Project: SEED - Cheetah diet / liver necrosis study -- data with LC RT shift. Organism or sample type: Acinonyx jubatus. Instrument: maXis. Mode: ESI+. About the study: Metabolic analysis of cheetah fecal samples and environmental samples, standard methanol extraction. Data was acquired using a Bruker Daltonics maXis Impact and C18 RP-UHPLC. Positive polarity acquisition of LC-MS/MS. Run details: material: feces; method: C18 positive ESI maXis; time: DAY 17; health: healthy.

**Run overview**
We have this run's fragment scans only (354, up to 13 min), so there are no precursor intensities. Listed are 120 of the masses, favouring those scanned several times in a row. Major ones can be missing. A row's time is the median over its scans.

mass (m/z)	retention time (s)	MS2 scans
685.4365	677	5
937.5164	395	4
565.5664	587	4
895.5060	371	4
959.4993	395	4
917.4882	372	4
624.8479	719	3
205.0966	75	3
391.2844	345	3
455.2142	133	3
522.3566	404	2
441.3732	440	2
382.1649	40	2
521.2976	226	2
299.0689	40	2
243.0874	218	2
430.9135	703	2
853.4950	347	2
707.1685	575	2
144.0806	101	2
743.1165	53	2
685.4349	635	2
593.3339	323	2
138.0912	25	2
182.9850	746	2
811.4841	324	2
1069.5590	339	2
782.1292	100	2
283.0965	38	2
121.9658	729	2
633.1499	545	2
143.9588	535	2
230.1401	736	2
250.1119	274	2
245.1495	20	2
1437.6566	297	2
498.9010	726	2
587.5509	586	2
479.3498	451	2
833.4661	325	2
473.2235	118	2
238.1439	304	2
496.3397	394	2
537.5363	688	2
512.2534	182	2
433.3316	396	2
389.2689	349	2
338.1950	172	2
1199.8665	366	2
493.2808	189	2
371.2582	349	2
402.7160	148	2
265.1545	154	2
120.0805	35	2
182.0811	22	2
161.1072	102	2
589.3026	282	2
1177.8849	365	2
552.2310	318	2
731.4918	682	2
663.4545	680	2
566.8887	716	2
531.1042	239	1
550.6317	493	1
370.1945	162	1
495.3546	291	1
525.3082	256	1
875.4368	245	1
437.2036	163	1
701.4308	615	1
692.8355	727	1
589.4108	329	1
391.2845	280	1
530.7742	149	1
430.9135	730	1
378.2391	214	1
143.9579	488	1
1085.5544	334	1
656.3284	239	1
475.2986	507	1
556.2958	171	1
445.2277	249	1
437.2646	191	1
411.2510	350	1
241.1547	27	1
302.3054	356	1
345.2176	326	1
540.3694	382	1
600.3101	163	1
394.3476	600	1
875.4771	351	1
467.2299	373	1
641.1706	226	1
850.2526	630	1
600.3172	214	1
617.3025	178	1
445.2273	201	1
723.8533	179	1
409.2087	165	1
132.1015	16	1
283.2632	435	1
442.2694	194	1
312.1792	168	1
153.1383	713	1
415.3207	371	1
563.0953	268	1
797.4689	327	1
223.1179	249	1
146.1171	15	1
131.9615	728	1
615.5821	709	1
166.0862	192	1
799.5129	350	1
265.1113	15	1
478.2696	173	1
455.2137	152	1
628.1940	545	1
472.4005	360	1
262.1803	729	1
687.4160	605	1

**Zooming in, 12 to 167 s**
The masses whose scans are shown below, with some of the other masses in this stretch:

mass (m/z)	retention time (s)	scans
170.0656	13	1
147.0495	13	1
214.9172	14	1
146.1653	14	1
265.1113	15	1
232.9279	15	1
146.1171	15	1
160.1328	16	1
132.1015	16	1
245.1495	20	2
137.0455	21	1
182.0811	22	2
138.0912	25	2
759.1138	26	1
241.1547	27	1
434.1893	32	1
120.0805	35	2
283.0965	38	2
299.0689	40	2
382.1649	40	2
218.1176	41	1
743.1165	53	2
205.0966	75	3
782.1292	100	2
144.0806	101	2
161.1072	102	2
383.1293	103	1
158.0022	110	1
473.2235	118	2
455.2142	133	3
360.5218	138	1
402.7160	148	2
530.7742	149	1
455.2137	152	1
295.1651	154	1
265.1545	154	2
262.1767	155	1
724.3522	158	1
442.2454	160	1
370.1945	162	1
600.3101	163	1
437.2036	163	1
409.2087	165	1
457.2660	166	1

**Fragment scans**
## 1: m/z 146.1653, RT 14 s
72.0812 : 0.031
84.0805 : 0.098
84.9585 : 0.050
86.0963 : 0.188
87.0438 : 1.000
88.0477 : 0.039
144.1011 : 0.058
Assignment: The ion is C7H20N3+. Some main peaks are unassigned, so the spectrum may be mixed.

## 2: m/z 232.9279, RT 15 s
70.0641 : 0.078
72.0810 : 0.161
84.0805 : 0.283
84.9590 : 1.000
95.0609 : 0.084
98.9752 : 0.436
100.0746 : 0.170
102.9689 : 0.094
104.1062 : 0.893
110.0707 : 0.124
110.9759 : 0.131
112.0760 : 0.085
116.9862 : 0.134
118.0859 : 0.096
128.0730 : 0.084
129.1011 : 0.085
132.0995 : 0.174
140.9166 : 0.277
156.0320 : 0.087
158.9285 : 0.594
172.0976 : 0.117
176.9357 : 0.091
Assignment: Reads as inorganic or metal-containing ion. A better scan would help confirm this. Confidence 0.78.

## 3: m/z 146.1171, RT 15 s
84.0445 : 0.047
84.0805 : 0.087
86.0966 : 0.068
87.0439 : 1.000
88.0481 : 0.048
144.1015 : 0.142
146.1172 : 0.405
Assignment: Tentatively Acetylcholine, CC(=O)OCC[N+](C)(C)C (C7H16NO2, [M]+). Confidence 0.57.
Possible structures for C7H16NO2 [M]+ (probability): Acetylcholine, CC(=O)OCC[N+](C)(C)C 0.57; Deoxycarnitine, C[N+](C)(C)CCCC(=O)O 0.09; other 0.34
Peak formulas, by exact mass: 84.0445: C4H6NO+; 84.0805: C5H10N+ (loss of C2H6O2); 86.0966: C5H12N+ (loss of C2H4O2); 87.0439: C4H7O2+ (loss of C3H9N); 146.1172: C7H16NO2+ (precursor)

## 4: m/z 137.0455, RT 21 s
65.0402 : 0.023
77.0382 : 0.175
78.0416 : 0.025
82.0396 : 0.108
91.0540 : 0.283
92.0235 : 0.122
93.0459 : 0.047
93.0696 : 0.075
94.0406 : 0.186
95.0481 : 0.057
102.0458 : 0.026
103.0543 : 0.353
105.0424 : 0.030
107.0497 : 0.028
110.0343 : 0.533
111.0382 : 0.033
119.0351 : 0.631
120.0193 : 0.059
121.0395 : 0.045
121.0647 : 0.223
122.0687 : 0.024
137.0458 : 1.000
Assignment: Likely Hypoxanthine, Oc1ncnc2nc[nH]c12 (C5H4N4O, [M+H]+). Confidence 0.82.
Possible structures for C5H4N4O [M+H]+ (probability): Hypoxanthine, Oc1ncnc2nc[nH]c12 0.82; Allopurinol, Oc1ncnc2n[nH]cc12 0.05; other 0.13
Peak formulas, by exact mass: 82.0396: C3H4N3+ (loss of C2HNO); 92.0235: C4H2N3+ (loss of CH3NO); 94.0406: C4H4N3+ (loss of HNCO); 110.0343: C4H4N3O+ (loss of HCN); 119.0351: C5H3N4+ (loss of H2O); 137.0458: C5H5N4O+ (precursor)

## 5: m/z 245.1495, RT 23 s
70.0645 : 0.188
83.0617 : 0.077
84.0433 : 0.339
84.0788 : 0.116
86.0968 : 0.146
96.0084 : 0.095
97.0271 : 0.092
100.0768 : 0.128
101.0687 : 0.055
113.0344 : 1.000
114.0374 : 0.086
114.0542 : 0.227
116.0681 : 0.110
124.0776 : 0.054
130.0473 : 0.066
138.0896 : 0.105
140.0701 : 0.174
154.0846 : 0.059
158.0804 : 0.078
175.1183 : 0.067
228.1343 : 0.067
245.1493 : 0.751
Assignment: The ion is C11H21N2O4+. A better scan would help confirm this. Confidence 0.97.
Peak formulas, by exact mass: 70.0645: C4H8N+ (loss of C7H13NO4); 84.0433: C4H6NO+ (loss of C7H15NO3); 86.0968: C5H12N+ (loss of C6H9NO4); 96.0084: C4H2NO2+; 113.0344: C4H5N2O2+ (loss of C7H16O2); 114.0542: C5H8NO2+ (loss of C6H13NO2); 140.0701: C7H10NO2+ (loss of C4H11NO2); 158.0804: C7H12NO3+ (loss of C4H9NO); 245.1493: C11H21N2O4+ (precursor)

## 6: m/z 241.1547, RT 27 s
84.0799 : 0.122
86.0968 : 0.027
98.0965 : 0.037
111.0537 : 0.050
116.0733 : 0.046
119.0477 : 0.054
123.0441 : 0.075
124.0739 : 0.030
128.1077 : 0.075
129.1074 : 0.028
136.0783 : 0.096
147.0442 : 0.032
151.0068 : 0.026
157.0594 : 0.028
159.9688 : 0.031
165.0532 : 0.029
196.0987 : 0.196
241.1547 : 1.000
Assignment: The ion is C12H21N2O3+. A better scan would help confirm this.

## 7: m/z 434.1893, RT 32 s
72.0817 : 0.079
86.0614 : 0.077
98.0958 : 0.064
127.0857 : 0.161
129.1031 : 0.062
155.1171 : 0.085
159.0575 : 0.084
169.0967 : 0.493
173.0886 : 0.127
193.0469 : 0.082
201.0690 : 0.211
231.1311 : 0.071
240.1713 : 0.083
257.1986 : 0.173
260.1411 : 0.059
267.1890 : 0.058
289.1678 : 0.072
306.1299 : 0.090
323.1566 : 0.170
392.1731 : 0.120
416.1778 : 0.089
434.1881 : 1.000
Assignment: Likely formula C17H31N5O4S2 ([M+H]+, ion C17H32N5O4S2+). A better scan would help confirm this. Confidence 0.77.
Peak formulas, by exact mass: 98.0958: C6H12N+; 127.0857: C6H11N2O+; 155.1171: C8H15N2O+; 159.0575: C6H11N2OS+; 169.0967: C8H13N2O2+; 193.0469: C6H13N2OS2+; 267.1890: C15H27N2S+ (loss of C2H5N3O4S); 289.1678: C12H25N4O2S+ (loss of C5H7NO2S); 306.1299: C12H24N3O2S2+ (loss of C5H8N2O2); 323.1566: C12H27N4O2S2+ (loss of C5H5NO2); 416.1778: C17H30N5O3S2+ (loss of H2O); 434.1881: C17H32N5O4S2+ (precursor)

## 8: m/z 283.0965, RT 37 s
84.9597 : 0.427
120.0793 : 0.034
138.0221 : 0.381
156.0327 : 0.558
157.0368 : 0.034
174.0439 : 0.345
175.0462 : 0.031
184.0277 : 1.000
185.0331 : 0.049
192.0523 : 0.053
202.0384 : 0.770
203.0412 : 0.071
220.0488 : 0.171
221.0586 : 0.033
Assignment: Reads as calcium adduct ion (CaC11H19N2O4+). Confidence 0.78.

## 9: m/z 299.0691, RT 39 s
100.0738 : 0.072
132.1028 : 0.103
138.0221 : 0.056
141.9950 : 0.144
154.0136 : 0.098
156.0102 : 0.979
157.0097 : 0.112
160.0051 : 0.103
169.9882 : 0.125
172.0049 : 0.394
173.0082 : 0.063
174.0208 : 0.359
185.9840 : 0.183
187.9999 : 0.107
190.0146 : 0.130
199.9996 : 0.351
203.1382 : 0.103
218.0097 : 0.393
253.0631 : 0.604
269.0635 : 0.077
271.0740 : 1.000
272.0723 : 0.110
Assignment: Reads as iron adduct ion (FeC11H19N2O4+). Confidence 0.75.

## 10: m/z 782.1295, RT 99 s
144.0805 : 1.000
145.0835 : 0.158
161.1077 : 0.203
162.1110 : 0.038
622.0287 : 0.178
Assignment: Small ions: 161.1077 C10H13N2+, 144.0805 C10H10N+. No formula scored well. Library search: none.

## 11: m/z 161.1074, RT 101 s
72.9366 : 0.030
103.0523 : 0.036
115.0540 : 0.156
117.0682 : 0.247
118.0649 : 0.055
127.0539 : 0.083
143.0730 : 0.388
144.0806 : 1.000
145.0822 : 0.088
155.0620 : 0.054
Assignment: Likely Tryptamine, NCCc1c[nH]c2ccccc12 (C10H12N2, [M+H]+). Confidence 0.83.
Possible structures for C10H12N2 [M+H]+ (probability): Tryptamine, NCCc1c[nH]c2ccccc12 0.83; other 0.17
Peak formulas, by exact mass: 115.0540: C9H7+ (loss of CH6N2); 118.0649: C8H8N+ (loss of C2H5N); 143.0730: C10H9N+•; 144.0806: C10H10N+ (loss of NH3)

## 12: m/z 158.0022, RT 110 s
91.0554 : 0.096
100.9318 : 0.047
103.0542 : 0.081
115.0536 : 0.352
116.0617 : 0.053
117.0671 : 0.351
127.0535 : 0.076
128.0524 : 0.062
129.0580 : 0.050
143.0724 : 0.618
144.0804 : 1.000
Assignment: No formula scored well. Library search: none.

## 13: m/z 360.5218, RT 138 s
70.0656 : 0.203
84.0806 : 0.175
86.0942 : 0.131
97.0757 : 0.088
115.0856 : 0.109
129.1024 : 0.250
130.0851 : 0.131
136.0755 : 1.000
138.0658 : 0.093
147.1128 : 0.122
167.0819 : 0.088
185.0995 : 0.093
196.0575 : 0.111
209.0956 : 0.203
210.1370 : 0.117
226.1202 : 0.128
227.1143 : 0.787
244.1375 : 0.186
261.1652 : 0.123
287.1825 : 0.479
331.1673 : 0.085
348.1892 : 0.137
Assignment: Small ions: 147.1128 C6H15N2O2+, 138.0658 C6H8N3O+, 136.0755 C8H10NO+, 129.1024 C6H13N2O+, 97.0757 C5H9N2+, 84.0806 C5H10N+, 70.0656 C4H8N+. No formula scored well. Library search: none.

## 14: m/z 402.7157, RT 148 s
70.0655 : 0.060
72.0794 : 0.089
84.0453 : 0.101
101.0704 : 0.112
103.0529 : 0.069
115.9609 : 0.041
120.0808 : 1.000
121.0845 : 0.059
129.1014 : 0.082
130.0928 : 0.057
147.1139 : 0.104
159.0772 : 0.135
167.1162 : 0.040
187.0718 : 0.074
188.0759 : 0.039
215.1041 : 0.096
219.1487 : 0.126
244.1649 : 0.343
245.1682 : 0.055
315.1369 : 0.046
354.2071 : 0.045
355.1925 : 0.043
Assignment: Small ions: 120.0808 C8H10N+, 101.0704 C4H9N2O+, 70.0655 C4H8N+. No formula scored well. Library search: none.

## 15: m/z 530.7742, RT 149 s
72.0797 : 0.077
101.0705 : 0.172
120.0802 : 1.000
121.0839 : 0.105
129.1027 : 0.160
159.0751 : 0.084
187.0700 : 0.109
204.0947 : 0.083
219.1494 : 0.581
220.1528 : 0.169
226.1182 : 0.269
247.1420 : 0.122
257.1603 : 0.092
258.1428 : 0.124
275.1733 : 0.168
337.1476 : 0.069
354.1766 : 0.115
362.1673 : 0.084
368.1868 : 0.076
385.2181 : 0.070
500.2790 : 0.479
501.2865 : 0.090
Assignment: Small ions: 120.0802 C8H10N+, 101.0705 C4H9N2O+. No formula scored well. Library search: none.

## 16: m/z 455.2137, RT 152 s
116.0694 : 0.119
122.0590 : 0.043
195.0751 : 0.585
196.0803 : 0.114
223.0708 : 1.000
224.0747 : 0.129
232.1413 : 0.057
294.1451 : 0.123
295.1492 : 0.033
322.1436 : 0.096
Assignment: Best ion formula, uncertain: C20H31N4O8+. This ion alone may not settle the call. Confidence 0.51.
Peak formulas, by exact mass: 122.0590: C7H8NO+; 195.0751: C9H11N2O3+; 223.0708: C10H11N2O4+; 294.1451: C14H20N3O4+ (loss of C6H11NO4)

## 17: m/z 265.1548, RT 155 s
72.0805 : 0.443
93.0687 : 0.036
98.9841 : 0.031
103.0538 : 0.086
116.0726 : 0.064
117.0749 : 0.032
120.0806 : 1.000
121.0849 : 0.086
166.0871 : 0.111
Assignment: Likely formula C14H20N2O3 ([M+H]+, ion C14H21N2O3+). Confidence 0.98. Class: Carboxylic acids and derivatives.
Possible structures for C14H20N2O3 [M+H]+ (probability): Valylphenylalanine, CC(C)C(N)C(=O)NC(Cc1ccccc1)C(=O)O 0.10; other 0.90
Peak formulas, by exact mass: 72.0805: C4H10N+ (loss of C10H11NO3); 103.0538: C8H7+ (loss of C6H14N2O3); 120.0806: C8H10N+ (loss of C6H11NO3)

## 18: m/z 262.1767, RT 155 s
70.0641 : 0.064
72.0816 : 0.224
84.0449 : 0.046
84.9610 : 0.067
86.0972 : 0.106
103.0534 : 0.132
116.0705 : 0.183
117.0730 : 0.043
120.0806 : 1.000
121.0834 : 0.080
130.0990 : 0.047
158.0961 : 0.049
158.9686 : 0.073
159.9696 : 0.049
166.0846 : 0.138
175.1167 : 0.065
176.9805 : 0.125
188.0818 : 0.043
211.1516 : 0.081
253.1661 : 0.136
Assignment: Small ions: 116.0705 C5H10NO2+. No formula scored well. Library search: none.

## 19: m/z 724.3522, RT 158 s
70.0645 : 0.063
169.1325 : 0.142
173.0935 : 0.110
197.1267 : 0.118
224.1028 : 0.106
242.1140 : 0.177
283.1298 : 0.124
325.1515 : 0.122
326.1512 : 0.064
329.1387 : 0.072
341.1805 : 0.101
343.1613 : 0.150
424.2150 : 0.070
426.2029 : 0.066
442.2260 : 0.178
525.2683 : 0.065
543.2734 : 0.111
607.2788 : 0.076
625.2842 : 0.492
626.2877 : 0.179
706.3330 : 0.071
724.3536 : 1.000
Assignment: Likely formula C32H49N7O12 ([M+H]+, ion C32H50N7O12+). Confidence 0.89.
Possible structures for C32H49N7O12 [M+H]+ (probability): CC(C)C(N)C(=O)N1CCCC1C(=O)NC(CO)C(=O)NCC(=O)NC(C(=O)NC(C(=O)NC(Cc1ccc(O)cc1)C(=O)O)C(C)O)C(C)O (in silico) 0.19; other 0.81
Peak formulas, by exact mass: 70.0645: C4H8N+; 169.1325: C9H17N2O+; 173.0935: C10H11N3+•; 197.1267: C8H15N5O+•; 224.1028: C10H14N3O3+; 283.1298: C14H15N6O+; 343.1613: C14H23N4O6+; 424.2150: C14H30N7O8+; 607.2788: C23H41N7O12+•; 724.3536: C32H50N7O12+ (precursor)

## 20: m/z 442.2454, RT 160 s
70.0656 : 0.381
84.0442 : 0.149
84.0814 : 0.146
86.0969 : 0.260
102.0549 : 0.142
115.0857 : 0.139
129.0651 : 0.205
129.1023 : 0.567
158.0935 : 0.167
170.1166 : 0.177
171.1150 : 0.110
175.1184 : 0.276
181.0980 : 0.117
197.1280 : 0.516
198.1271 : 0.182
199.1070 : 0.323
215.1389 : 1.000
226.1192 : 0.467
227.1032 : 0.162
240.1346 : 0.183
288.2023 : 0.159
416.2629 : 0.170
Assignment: Small ions: 129.1023 C6H13N2O+, 129.0651 C5H9N2O2+, 102.0549 C4H8NO2+, 86.0969 C5H12N+, 84.0442 C4H6NO+, 70.0656 C4H8N+. Tentative formulas, best first: C23H32N5O4+, score 0.19. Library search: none.

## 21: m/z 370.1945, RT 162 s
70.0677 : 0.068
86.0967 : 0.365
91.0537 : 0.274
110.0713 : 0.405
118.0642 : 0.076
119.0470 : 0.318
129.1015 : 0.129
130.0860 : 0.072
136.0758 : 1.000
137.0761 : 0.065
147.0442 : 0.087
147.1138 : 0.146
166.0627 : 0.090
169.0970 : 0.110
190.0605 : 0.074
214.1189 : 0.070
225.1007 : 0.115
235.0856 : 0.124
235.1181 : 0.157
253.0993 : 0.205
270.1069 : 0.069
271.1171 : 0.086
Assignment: Small ions: 169.0970 C8H13N2O2+, 136.0758 C8H10NO+, 130.0860 C6H12NO2+, 110.0713 C5H8N3+, 91.0537 C7H7+, 86.0967 C5H12N+. No formula scored well. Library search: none.

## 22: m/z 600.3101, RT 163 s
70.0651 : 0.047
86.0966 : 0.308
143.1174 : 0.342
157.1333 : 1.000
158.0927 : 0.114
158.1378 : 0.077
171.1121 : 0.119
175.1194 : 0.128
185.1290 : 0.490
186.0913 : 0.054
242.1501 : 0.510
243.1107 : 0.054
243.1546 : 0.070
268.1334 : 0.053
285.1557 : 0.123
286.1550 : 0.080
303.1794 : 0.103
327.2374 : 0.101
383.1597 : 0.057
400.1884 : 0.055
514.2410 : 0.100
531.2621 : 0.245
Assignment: Small ions: 157.1333 C8H17N2O+, 143.1174 C7H15N2O+, 86.0966 C5H12N+. No formula scored well. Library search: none.

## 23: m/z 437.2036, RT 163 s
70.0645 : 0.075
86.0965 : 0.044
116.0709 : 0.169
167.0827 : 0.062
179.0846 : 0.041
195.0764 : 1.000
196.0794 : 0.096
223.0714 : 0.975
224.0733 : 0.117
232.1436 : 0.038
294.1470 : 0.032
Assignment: Best ion formula, uncertain: C20H29N4O7+. Confidence 0.58.
Peak formulas, by exact mass: 70.0645: C4H8N+; 86.0965: C5H12N+; 116.0709: C5H10NO2+; 179.0846: C14H11+; 195.0764: C9H11N2O3+; 223.0714: C10H11N2O4+

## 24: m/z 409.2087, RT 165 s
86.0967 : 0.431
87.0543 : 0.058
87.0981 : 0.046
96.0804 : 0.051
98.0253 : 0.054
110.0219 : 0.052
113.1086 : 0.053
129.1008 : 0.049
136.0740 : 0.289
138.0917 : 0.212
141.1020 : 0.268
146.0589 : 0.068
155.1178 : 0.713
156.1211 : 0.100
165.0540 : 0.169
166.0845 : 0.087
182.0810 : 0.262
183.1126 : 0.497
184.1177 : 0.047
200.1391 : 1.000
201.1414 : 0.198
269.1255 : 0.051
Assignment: Tentatively Asn-Leu-Tyr, CC(C)CC(NC(=O)C(N)CC(N)=O)C(=O)NC(Cc1ccc(O)cc1)C(=O)O or a related isomer (C19H28N4O6, [M+H]+). Confidence 0.52.
Possible structures for C19H28N4O6 [M+H]+ (probability): Asn-Leu-Tyr, CC(C)CC(NC(=O)C(N)CC(N)=O)C(=O)NC(Cc1ccc(O)cc1)C(=O)O 0.42; Asn-Ile-Tyr, CCC(C)C(NC(=O)C(N)CC(N)=O)C(=O)NC(Cc1ccc(O)cc1)C(=O)O 0.10; other 0.48
Peak formulas, by exact mass: 86.0967: C5H12N+; 87.0543: C3H7N2O+; 96.0804: C6H10N+; 136.0740: C6H8N4+•; 138.0917: C8H12NO+; 141.1020: C7H13N2O+; 155.1178: C8H15N2O+; 165.0540: C9H9O3+; 182.0810: C9H12NO3+; 183.1126: C9H15N2O2+; 200.1391: C9H18N3O2+

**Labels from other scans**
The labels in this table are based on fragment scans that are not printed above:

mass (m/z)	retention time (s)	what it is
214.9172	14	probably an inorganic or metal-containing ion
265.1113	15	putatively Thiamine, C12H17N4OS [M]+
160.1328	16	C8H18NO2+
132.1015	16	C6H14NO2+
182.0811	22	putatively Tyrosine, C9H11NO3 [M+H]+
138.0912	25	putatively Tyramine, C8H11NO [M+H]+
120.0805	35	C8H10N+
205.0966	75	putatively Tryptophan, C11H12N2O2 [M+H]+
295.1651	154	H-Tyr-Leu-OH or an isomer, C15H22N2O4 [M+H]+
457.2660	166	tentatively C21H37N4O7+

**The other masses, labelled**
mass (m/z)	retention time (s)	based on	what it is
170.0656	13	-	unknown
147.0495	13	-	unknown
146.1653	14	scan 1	probably C7H20N3+ (the spectrum may be mixed)
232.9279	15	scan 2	probably an inorganic or metal-containing ion
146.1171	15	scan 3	tentatively Acetylcholine, C7H16NO2 [M]+
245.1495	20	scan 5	probably C11H21N2O4+
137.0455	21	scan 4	likely Hypoxanthine, C5H4N4O [M+H]+
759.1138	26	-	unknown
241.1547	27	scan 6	probably C12H21N2O3+
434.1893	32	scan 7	probably C17H31N5O4S2 [M+H]+
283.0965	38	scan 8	probably a calcium adduct ion
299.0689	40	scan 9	probably an iron adduct ion
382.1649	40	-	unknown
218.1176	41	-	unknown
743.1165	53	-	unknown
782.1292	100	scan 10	unknown
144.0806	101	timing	probably [M+H-NH3]+ of the molecule that gives 161.1072 (likely Tryptamine)
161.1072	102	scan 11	likely Tryptamine, C10H12N2 [M+H]+
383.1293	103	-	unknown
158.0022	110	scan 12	unknown
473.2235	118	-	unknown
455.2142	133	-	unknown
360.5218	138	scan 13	unknown
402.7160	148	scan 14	unknown
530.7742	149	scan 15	unknown
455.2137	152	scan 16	tentatively C20H31N4O8+
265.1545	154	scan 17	probably C14H20N2O3 [M+H]+
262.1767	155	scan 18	unknown
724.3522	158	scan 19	probably C32H49N7O12 [M+H]+
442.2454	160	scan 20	unknown
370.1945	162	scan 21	unknown
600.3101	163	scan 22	unknown
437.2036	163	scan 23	tentatively C20H29N4O7+
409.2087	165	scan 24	tentatively Asn-Leu-Tyr or an isomer, C19H28N4O6 [M+H]+

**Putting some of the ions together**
- At 102 s, 2 masses probably come from one molecule, likely Tryptamine (C10H12N2): 161.1072 [M+H]+ and 144.0806 [M+H-NH3]+.